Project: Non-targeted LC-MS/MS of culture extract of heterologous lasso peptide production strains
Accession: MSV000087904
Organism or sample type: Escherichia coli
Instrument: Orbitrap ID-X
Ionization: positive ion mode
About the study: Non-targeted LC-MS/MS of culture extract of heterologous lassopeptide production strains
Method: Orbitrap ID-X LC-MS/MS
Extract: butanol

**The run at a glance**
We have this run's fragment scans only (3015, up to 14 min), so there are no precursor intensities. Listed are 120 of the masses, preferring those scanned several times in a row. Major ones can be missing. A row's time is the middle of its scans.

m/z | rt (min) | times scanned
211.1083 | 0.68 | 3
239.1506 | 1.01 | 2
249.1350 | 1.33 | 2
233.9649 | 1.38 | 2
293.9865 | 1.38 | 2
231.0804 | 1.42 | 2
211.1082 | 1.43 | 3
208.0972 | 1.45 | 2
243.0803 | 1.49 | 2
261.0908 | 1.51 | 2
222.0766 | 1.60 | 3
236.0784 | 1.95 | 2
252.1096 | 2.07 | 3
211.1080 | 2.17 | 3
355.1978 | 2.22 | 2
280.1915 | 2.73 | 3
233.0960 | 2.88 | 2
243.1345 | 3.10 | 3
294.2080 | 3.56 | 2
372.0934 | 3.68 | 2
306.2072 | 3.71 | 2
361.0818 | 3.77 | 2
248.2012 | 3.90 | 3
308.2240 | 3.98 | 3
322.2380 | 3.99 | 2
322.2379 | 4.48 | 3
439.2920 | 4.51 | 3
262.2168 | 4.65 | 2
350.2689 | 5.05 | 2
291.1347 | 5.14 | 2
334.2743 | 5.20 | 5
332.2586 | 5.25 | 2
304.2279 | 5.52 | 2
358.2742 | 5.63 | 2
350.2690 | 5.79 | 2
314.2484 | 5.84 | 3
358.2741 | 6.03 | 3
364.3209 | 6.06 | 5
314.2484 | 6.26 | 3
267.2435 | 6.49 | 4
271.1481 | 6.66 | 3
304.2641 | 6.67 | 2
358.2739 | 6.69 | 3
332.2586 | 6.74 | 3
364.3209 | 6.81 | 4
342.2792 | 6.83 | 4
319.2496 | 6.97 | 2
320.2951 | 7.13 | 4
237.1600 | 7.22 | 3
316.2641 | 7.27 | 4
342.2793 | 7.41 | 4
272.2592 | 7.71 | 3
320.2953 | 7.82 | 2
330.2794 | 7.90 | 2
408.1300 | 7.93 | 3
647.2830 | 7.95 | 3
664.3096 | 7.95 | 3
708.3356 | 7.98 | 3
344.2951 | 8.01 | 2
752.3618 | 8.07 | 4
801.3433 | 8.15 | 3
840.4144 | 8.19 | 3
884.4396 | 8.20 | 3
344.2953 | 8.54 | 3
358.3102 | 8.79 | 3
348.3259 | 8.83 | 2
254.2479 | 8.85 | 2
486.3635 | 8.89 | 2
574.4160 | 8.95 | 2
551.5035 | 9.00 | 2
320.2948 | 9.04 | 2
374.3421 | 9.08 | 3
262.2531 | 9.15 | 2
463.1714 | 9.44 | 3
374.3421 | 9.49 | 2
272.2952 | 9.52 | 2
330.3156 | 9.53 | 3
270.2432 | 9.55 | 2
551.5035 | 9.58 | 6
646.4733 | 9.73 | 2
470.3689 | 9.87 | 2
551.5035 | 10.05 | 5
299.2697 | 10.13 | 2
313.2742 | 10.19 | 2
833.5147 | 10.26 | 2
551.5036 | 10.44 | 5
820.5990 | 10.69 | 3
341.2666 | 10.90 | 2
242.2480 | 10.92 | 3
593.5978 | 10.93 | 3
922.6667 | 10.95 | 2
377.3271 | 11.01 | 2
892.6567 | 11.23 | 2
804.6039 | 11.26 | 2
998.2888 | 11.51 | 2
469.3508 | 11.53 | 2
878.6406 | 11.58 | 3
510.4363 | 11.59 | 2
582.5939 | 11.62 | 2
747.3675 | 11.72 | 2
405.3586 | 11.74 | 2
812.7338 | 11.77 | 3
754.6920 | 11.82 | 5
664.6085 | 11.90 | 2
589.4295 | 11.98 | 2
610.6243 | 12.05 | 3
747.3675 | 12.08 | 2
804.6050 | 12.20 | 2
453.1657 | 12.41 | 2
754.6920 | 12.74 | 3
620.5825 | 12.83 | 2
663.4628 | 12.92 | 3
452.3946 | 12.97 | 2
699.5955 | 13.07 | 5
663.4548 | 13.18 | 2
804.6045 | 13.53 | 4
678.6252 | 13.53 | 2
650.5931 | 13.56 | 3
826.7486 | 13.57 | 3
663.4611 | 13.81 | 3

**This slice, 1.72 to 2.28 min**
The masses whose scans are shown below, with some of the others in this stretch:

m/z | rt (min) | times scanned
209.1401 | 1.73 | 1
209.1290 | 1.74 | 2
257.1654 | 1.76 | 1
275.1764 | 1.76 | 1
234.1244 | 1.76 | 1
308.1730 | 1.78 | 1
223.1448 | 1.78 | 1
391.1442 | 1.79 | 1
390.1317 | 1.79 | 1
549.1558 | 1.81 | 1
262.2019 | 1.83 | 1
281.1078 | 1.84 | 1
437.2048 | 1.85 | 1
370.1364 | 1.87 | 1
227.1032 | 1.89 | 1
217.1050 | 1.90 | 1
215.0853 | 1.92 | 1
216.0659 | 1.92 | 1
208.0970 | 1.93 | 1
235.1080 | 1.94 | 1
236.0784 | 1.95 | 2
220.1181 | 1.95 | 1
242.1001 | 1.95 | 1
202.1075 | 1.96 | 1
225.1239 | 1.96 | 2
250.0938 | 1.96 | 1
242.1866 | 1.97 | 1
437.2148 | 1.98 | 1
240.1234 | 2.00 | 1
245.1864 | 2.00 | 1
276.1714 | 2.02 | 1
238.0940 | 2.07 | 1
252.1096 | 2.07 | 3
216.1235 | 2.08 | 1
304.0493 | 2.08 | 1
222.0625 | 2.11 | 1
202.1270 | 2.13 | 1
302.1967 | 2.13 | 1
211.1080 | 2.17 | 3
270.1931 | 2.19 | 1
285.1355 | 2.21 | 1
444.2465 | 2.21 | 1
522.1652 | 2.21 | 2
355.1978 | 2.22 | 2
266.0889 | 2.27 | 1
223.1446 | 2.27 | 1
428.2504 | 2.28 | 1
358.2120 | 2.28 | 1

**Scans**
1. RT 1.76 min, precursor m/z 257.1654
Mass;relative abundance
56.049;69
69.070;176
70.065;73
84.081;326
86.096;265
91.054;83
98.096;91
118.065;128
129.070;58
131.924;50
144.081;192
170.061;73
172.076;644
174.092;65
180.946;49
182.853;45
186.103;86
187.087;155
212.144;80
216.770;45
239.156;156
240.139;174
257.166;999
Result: Ion formula C16H21N2O+; adduct and structure open. Estimated probability 0.99.
Peaks:
- m/z 56.049 C3H6N+
- m/z 69.070 C5H9+
- m/z 70.065 C4H8N+
- m/z 84.081 C5H10N+
- m/z 86.096 C5H12N+
- m/z 91.054 C7H7+
- m/z 98.096 C6H12N+
- m/z 118.065 C8H8N+
- m/z 129.070 C10H9+
- m/z 144.081 C10H10N+
- m/z 172.076 C11H10NO+ loss of C5H11N
- m/z 174.092 C11H12NO+ loss of C5H9N
- m/z 186.103 C13H14O+•
- m/z 187.087 C11H11N2O+ loss of C5H10
- m/z 212.144 C15H18N+ loss of CH3NO
- m/z 240.139 C16H18NO+ loss of NH3
- m/z 257.166 precursor

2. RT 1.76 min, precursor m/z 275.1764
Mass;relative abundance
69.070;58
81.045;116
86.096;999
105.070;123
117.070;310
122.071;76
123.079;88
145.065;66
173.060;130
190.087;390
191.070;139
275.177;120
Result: Formula candidates: C16H23N2O2+, score 0.83. The first would be C16H22N2O2 as [M+H]+. If C16H23N2O2+: peaks explained: 190.087 C11H12NO2+, 173.060 C11H9O2+, 145.065 C10H9O+, 117.070 C9H9+, 105.070 C8H9+, 86.096 C5H12N+, 81.045 C4H5N2+, 69.070 C5H9+.

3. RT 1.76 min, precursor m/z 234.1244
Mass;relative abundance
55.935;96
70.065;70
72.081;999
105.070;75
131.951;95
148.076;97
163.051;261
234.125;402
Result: Ion formula probably C12H16N3O2+. Estimated probability 0.83.
Peaks:
- m/z 70.065 C4H8N+
- m/z 72.081 C4H10N+
- m/z 105.070 C8H9+
- m/z 148.076 C9H10NO+ loss of C3H6N2O
- m/z 163.051 C8H7N2O2+ loss of C4H9N
- m/z 234.125 precursor

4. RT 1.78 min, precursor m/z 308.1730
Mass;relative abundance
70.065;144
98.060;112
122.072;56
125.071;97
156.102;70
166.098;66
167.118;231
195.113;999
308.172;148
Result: Likely formula C14H21N5O3 ([M+H]+, ion C14H22N5O3+). Estimated probability 0.75.
Peaks:
- m/z 70.065 C4H8N+
- m/z 98.060 C5H8NO+
- m/z 122.072 C6H8N3+
- m/z 125.071 C6H9N2O+
- m/z 156.102 C8H14NO2+
- m/z 166.098 C8H12N3O+
- m/z 167.118 C9H15N2O+
- m/z 195.113 C10H15N2O2+
- m/z 308.172 precursor

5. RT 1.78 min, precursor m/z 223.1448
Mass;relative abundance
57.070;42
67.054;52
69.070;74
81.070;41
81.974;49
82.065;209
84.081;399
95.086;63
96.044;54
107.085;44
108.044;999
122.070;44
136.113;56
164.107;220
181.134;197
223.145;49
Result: Ion formula C12H19N2O2+; adduct and structure open. Estimated probability 0.94.
Peaks:
- m/z 57.070 C4H9+
- m/z 67.054 C5H7+
- m/z 69.070 C5H9+
- m/z 81.070 C6H9+
- m/z 82.065 C5H8N+
- m/z 84.081 C5H10N+
- m/z 95.086 C7H11+
- m/z 96.044 C5H6NO+
- m/z 107.085 C8H11+
- m/z 108.044 C6H6NO+
- m/z 136.113 C9H14N+ loss of C3H5NO2
- m/z 164.107 C10H14NO+ loss of C2H5NO
- m/z 181.134 C10H17N2O+ loss of C2H2O
- m/z 223.145 precursor

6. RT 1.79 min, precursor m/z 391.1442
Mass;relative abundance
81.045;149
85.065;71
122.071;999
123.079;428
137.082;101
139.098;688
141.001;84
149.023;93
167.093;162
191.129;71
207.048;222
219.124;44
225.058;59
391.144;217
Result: Formula candidates: C18H23N4O4S+, score 0.64. The first would be C18H22N4O4S as [M+H]+. If C18H23N4O4S+: assigned ions: 225.058 C11H13O3S+, 219.124 C11H15N4O+, 207.048 C11H11O2S+, 191.129 C10H15N4+, 167.093 C7H11N4O+, 149.023 C8H5O3+, 141.001 C6H5O2S+, 139.098 C6H11N4+, 137.082 C6H9N4+, 122.071 C6H8N3+, 85.065 C5H9O+, 81.045 C4H5N2+.

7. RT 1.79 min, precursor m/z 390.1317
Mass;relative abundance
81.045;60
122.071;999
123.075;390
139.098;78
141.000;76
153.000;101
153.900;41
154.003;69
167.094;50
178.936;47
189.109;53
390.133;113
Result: Fragments with one fitting formula: 139.098 C6H11N4+, 122.071 C6H8N3+, 81.045 C4H5N2+. Formula candidates: C19H16N7O3+, score 0.08.

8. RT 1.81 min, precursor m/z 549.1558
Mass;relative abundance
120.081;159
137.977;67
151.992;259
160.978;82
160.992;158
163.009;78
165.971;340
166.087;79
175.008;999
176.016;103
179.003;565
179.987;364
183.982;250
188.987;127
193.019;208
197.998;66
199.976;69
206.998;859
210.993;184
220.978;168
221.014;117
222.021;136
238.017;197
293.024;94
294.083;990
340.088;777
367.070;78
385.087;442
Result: Fragments with one fitting formula: 166.087 C9H12NO2+, 120.081 C8H10N+. Possible markers: 120.081 (phenylalanine immonium).

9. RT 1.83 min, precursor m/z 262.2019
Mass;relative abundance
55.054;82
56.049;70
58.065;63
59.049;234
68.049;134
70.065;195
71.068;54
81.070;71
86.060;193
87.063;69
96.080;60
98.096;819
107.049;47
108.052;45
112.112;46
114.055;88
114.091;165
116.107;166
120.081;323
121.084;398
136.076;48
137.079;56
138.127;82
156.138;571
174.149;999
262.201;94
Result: Likely formula C13H27NO4 ([M+H]+, ion C13H28NO4+). Estimated probability 0.87.
Peaks:
- m/z 55.054 C4H7+
- m/z 56.049 C3H6N+
- m/z 58.065 C3H8N+
- m/z 59.049 C3H7O+
- m/z 68.049 C4H6N+
- m/z 70.065 C4H8N+
- m/z 81.070 C6H9+
- m/z 86.060 C4H8NO+
- m/z 96.080 C6H10N+
- m/z 98.096 C6H12N+
- m/z 107.049 C7H7O+
- m/z 112.112 C7H14N+
- m/z 114.055 C5H8NO2+
- m/z 114.091 C6H12NO+
- m/z 116.107 C6H14NO+
- m/z 120.081 C8H10N+
- m/z 136.076 C8H10NO+
- m/z 138.127 C9H16N+
- m/z 156.138 C9H18NO+
- m/z 174.149 C9H20NO2+ loss of C4H8O2
- m/z 262.201 precursor

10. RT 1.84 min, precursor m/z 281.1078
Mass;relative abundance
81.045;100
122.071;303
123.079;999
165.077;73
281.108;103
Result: Tentatively Cc1ncc(Cn2c(C)c(CCO)sc2=O)c(N)n1 (C12H16N4O2S, [M+H]+). Estimated probability 0.66.
Possible structures for C12H16N4O2S [M+H]+ (probability):
- Cc1ncc(Cn2c(C)c(CCO)sc2=O)c(N)n1, p=0.66
- not listed, p=0.34
Peaks:
- m/z 81.045 C4H5N2+
- m/z 122.071 C6H8N3+
- m/z 123.079 C6H9N3+•
- m/z 165.077 C7H9N4O+
- m/z 281.108 precursor

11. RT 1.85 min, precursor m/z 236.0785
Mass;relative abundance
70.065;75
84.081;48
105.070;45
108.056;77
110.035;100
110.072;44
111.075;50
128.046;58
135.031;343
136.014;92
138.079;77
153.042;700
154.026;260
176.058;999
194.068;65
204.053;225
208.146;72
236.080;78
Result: Likely formula C9H9N5O3 ([M+H]+, ion C9H10N5O3+).

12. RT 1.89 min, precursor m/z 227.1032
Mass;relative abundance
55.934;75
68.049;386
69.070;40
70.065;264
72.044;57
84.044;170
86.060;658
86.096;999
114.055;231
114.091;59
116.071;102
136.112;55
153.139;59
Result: Likely formula C10H14N2O4 ([M+H]+, ion C10H15N2O4+). Estimated probability 0.85. Likely class: Carboxylic acids and derivatives.
Peaks:
- m/z 68.049 C4H6N+
- m/z 69.070 C5H9+
- m/z 70.065 C4H8N+
- m/z 72.044 C3H6NO+
- m/z 84.044 C4H6NO+
- m/z 86.060 C4H8NO+
- m/z 86.096 C5H12N+
- m/z 114.055 C5H8NO2+
- m/z 114.091 C6H12NO+
- m/z 116.071 C5H10NO2+
- m/z 136.112 C9H14N+ loss of CHNO4

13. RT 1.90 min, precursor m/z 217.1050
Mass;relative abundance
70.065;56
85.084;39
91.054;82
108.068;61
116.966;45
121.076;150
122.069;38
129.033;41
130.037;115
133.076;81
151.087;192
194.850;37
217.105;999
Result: Fragments with one fitting formula: 151.087 C8H11N2O+, 133.076 C8H9N2+, 121.076 C7H9N2+, 91.054 C7H7+, 70.065 C4H8N+. Possible markers: 91.054 (benzyl or tropylium), 70.065 (proline immonium).

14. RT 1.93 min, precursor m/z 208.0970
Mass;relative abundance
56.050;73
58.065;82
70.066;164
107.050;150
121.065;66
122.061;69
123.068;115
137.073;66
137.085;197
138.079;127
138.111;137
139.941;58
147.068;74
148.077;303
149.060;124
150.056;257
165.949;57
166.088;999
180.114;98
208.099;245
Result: Ion formula C11H14NO3+; adduct and structure open. Another ion of the same compound would help confirm this.

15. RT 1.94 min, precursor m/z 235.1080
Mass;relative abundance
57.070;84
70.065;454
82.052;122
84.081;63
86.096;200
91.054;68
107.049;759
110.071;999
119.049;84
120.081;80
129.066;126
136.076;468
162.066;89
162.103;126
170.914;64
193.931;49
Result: Likely formula C12H14N2O3 ([M+H]+, ion C12H15N2O3+). Estimated probability 0.80.
Possible structures for C12H14N2O3 [M+H]+ (probability):
- cyclo(L-Tyr-Ala), CC1NC(=O)C(Cc2ccc(O)cc2)NC1=O, p=0.53
- not listed, p=0.47
Peaks:
- m/z 57.070 C4H9+
- m/z 70.065 C4H8N+
- m/z 84.081 C5H10N+
- m/z 91.054 C7H7+
- m/z 107.049 C7H7O+
- m/z 119.049 C8H7O+
- m/z 120.081 C8H10N+
- m/z 129.066 C5H9N2O2+
- m/z 136.076 C8H10NO+ loss of C4H5NO2
- m/z 162.103 C11H14O+•

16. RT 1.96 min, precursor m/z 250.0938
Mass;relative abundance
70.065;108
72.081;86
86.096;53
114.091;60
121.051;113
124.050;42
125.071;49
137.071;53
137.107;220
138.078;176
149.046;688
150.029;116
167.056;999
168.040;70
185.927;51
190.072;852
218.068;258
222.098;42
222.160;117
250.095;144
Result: Likely formula C10H11N5O3 ([M+H]+, ion C10H12N5O3+). Estimated probability 0.83.
Peaks:
- m/z 70.065 C4H8N+
- m/z 121.051 C5H5N4+
- m/z 124.050 C5H6N3O+
- m/z 125.071 C6H9N2O+
- m/z 137.071 C7H9N2O+
- m/z 138.078 C7H10N2O+•
- m/z 149.046 C6H5N4O+
- m/z 150.029 C6H4N3O2+
- m/z 167.056 C6H7N4O2+ loss of C4H5NO
- m/z 168.040 C6H6N3O3+ loss of C4H6N2
- m/z 190.072 C8H8N5O+ loss of C2H4O2
- m/z 218.068 C9H8N5O2+ loss of CH4O
- m/z 222.098 C9H12N5O2+ loss of CO
- m/z 250.095 precursor

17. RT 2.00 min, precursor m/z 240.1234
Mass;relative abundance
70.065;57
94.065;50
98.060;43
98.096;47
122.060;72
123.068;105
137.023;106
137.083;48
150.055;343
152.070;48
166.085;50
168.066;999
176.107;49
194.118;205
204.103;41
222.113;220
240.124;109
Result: Likely formula C12H17NO4 ([M+H]+, ion C12H18NO4+). Estimated probability 0.95.
Possible structures for C12H17NO4 [M+H]+ (probability):
- CCC(CO)NC1=C(C)C(=O)C(=O)C(C)=C1O, p=0.22
- CCC1(O)c2cc(C)nc(OC)c2COC1O, p=0.04
- Cc1ncc(CO)c(C2OC(C)C(C)O2)c1O (in silico), p=0.03
- not listed, p=0.71
Peaks:
- m/z 70.065 C4H8N+
- m/z 94.065 C6H8N+
- m/z 98.060 C5H8NO+
- m/z 98.096 C6H12N+
- m/z 122.060 C7H8NO+
- m/z 123.068 C7H9NO+•
- m/z 137.023 C7H5O3+
- m/z 150.055 C8H8NO2+ loss of C4H10O2
- m/z 152.070 C8H10NO2+ loss of C4H8O2
- m/z 166.085 C9H12NO2+ loss of C3H6O2
- m/z 168.066 C8H10NO3+ loss of C4H8O
- m/z 176.107 C11H14NO+ loss of CH2O2 + H2O
- m/z 194.118 C11H16NO2+ loss of CH2O2
- m/z 222.113 C12H16NO3+ loss of H2O
- m/z 240.124 precursor

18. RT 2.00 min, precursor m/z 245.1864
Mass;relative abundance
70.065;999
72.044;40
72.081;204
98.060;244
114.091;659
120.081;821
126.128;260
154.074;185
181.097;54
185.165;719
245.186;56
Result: Likely formula C12H24N2O3 ([M+H]+, ion C12H25N2O3+). Estimated probability 0.98. Likely class: Carboxylic acids and derivatives.
Peaks:
- m/z 70.065 C4H8N+
- m/z 72.044 C3H6NO+
- m/z 72.081 C4H10N+
- m/z 98.060 C5H8NO+
- m/z 114.091 C6H12NO+
- m/z 120.081 C8H10N+
- m/z 126.128 C8H16N+
- m/z 185.165 C10H21N2O+ loss of C2H4O2
- m/z 245.186 precursor

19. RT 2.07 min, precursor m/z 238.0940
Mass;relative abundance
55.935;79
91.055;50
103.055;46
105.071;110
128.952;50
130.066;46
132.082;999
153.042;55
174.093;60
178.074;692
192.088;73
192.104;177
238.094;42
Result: Likely formula C9H11N5O3 ([M+H]+, ion C9H12N5O3+). Some main peaks are unassigned, so the spectrum may be mixed.

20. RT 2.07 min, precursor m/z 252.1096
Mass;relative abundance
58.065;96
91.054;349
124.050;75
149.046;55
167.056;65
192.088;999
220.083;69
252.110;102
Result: Likely formula C10H13N5O3 ([M+H]+, ion C10H14N5O3+). Estimated probability 0.95.
Peaks:
- m/z 58.065 C3H8N+
- m/z 91.054 C7H7+
- m/z 124.050 C5H6N3O+
- m/z 149.046 C6H5N4O+
- m/z 167.056 C6H7N4O2+ loss of C4H7NO
- m/z 192.088 C8H10N5O+ loss of C2H4O2
- m/z 220.083 C9H10N5O2+ loss of CH4O
- m/z 252.110 precursor

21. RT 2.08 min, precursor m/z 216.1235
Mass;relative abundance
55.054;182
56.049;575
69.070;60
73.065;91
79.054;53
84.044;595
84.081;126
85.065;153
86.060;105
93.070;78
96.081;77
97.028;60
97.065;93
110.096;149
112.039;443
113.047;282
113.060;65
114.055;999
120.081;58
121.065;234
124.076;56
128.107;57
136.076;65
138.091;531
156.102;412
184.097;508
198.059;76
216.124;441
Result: Ion formula C10H18NO4+; adduct and structure open. Estimated probability 0.99.
Peaks:
- m/z 55.054 C4H7+
- m/z 56.049 C3H6N+
- m/z 69.070 C5H9+
- m/z 73.065 C4H9O+
- m/z 79.054 C6H7+
- m/z 84.044 C4H6NO+
- m/z 84.081 C5H10N+
- m/z 85.065 C5H9O+
- m/z 86.060 C4H8NO+
- m/z 93.070 C7H9+
- m/z 96.081 C6H10N+
- m/z 97.028 C5H5O2+
- m/z 97.065 C6H9O+
- m/z 110.096 C7H12N+
- m/z 112.039 C5H6NO2+
- m/z 113.060 C6H9O2+
- m/z 114.055 C5H8NO2+
- m/z 120.081 C8H10N+
- m/z 121.065 C8H9O+
- m/z 124.076 C7H10NO+ loss of C3H8O3
- m/z 128.107 C7H14NO+ loss of C3H4O3
- m/z 136.076 C8H10NO+
- m/z 138.091 C8H12NO+ loss of C2H6O3
- m/z 156.102 C8H14NO2+ loss of C2H4O2
- m/z 184.097 C9H14NO3+ loss of CH4O
- m/z 216.124 precursor

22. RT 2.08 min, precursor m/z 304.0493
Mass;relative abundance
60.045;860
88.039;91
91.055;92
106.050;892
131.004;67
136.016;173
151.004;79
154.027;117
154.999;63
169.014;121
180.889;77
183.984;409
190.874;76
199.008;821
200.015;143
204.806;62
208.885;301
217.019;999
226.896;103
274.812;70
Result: Fragments with one fitting formula: 91.055 C7H7+, 88.039 C3H6NO2+, 60.045 C2H6NO+.

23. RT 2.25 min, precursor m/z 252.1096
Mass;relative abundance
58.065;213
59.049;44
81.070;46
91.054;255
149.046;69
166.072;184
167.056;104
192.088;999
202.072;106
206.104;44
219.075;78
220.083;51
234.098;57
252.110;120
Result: Likely formula C10H13N5O3 ([M+H]+, ion C10H14N5O3+). Estimated probability 0.90.
Peaks:
- m/z 58.065 C3H8N+
- m/z 59.049 C3H7O+
- m/z 81.070 C6H9+
- m/z 91.054 C7H7+
- m/z 149.046 C6H5N4O+
- m/z 166.072 C6H8N5O+ loss of C4H6O2
- m/z 167.056 C6H7N4O2+ loss of C4H7NO
- m/z 192.088 C8H10N5O+ loss of C2H4O2
- m/z 202.072 C9H8N5O+
- m/z 206.104 C9H12N5O+ loss of CH2O2
- m/z 220.083 C9H10N5O2+ loss of CH4O
- m/z 234.098 C10H12N5O2+ loss of H2O
- m/z 252.110 precursor

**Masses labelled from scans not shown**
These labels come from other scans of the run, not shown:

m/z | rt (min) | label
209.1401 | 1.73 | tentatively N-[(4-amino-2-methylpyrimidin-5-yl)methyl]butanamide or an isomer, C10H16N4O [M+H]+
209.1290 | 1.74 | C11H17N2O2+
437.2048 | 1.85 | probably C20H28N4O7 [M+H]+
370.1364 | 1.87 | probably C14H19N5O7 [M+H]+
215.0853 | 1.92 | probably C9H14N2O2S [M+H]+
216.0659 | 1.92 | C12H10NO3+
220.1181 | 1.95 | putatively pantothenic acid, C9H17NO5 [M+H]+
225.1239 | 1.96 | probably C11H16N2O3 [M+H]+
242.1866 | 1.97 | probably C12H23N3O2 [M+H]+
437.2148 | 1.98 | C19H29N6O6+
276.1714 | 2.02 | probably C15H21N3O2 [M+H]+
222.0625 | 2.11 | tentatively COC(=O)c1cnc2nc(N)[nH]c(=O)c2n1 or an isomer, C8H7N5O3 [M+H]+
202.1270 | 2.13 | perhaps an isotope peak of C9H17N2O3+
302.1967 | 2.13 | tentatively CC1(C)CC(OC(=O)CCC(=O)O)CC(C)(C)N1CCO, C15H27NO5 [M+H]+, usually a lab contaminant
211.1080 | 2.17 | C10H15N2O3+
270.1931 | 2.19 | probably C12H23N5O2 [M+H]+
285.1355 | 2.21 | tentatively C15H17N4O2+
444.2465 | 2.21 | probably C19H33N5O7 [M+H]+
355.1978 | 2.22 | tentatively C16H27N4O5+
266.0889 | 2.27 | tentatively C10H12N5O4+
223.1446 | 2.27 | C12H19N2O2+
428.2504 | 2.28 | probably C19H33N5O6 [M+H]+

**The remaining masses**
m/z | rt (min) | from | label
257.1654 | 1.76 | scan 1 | C16H21N2O+
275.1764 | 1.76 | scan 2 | not assigned
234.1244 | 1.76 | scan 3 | tentatively C12H16N3O2+
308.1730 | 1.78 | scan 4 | probably C14H21N5O3 [M+H]+
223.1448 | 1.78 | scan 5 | C12H19N2O2+
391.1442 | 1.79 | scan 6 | not assigned
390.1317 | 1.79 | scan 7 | not assigned
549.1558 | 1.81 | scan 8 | not assigned
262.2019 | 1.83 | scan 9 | probably C13H27NO4 [M+H]+
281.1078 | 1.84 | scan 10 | tentatively Cc1ncc(Cn2c(C)c(CCO)sc2=O)c(N)n1, C12H16N4O2S [M+H]+
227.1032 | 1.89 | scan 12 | probably C10H14N2O4 [M+H]+
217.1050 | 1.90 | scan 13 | not assigned
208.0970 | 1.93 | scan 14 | probably C11H14NO3+
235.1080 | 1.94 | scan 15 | probably C12H14N2O3 [M+H]+
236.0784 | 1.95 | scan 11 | probably C9H9N5O3 [M+H]+
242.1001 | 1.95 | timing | probably [M+Na]+ of the molecule that gives 220.1181 (putatively pantothenic acid)
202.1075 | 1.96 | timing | probably [M+H-H2O]+ of the molecule that gives 220.1181 (putatively pantothenic acid)
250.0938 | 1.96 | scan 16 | probably C10H11N5O3 [M+H]+
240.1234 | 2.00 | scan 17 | probably C12H17NO4 [M+H]+
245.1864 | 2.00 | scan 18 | probably C12H24N2O3 [M+H]+
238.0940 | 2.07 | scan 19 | probably C9H11N5O3 [M+H]+ (the spectrum may be mixed)
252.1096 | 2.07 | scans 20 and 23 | probably C10H13N5O3 [M+H]+
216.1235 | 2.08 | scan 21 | C10H18NO4+
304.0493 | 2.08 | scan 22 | not assigned
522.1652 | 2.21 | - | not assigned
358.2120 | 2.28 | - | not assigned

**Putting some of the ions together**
- At 1.95 min, 3 masses probably come from one molecule, putatively pantothenic acid (C9H17NO5): 220.1181 [M+H]+, 242.1001 [M+Na]+ and 202.1075 [M+H-H2O]+.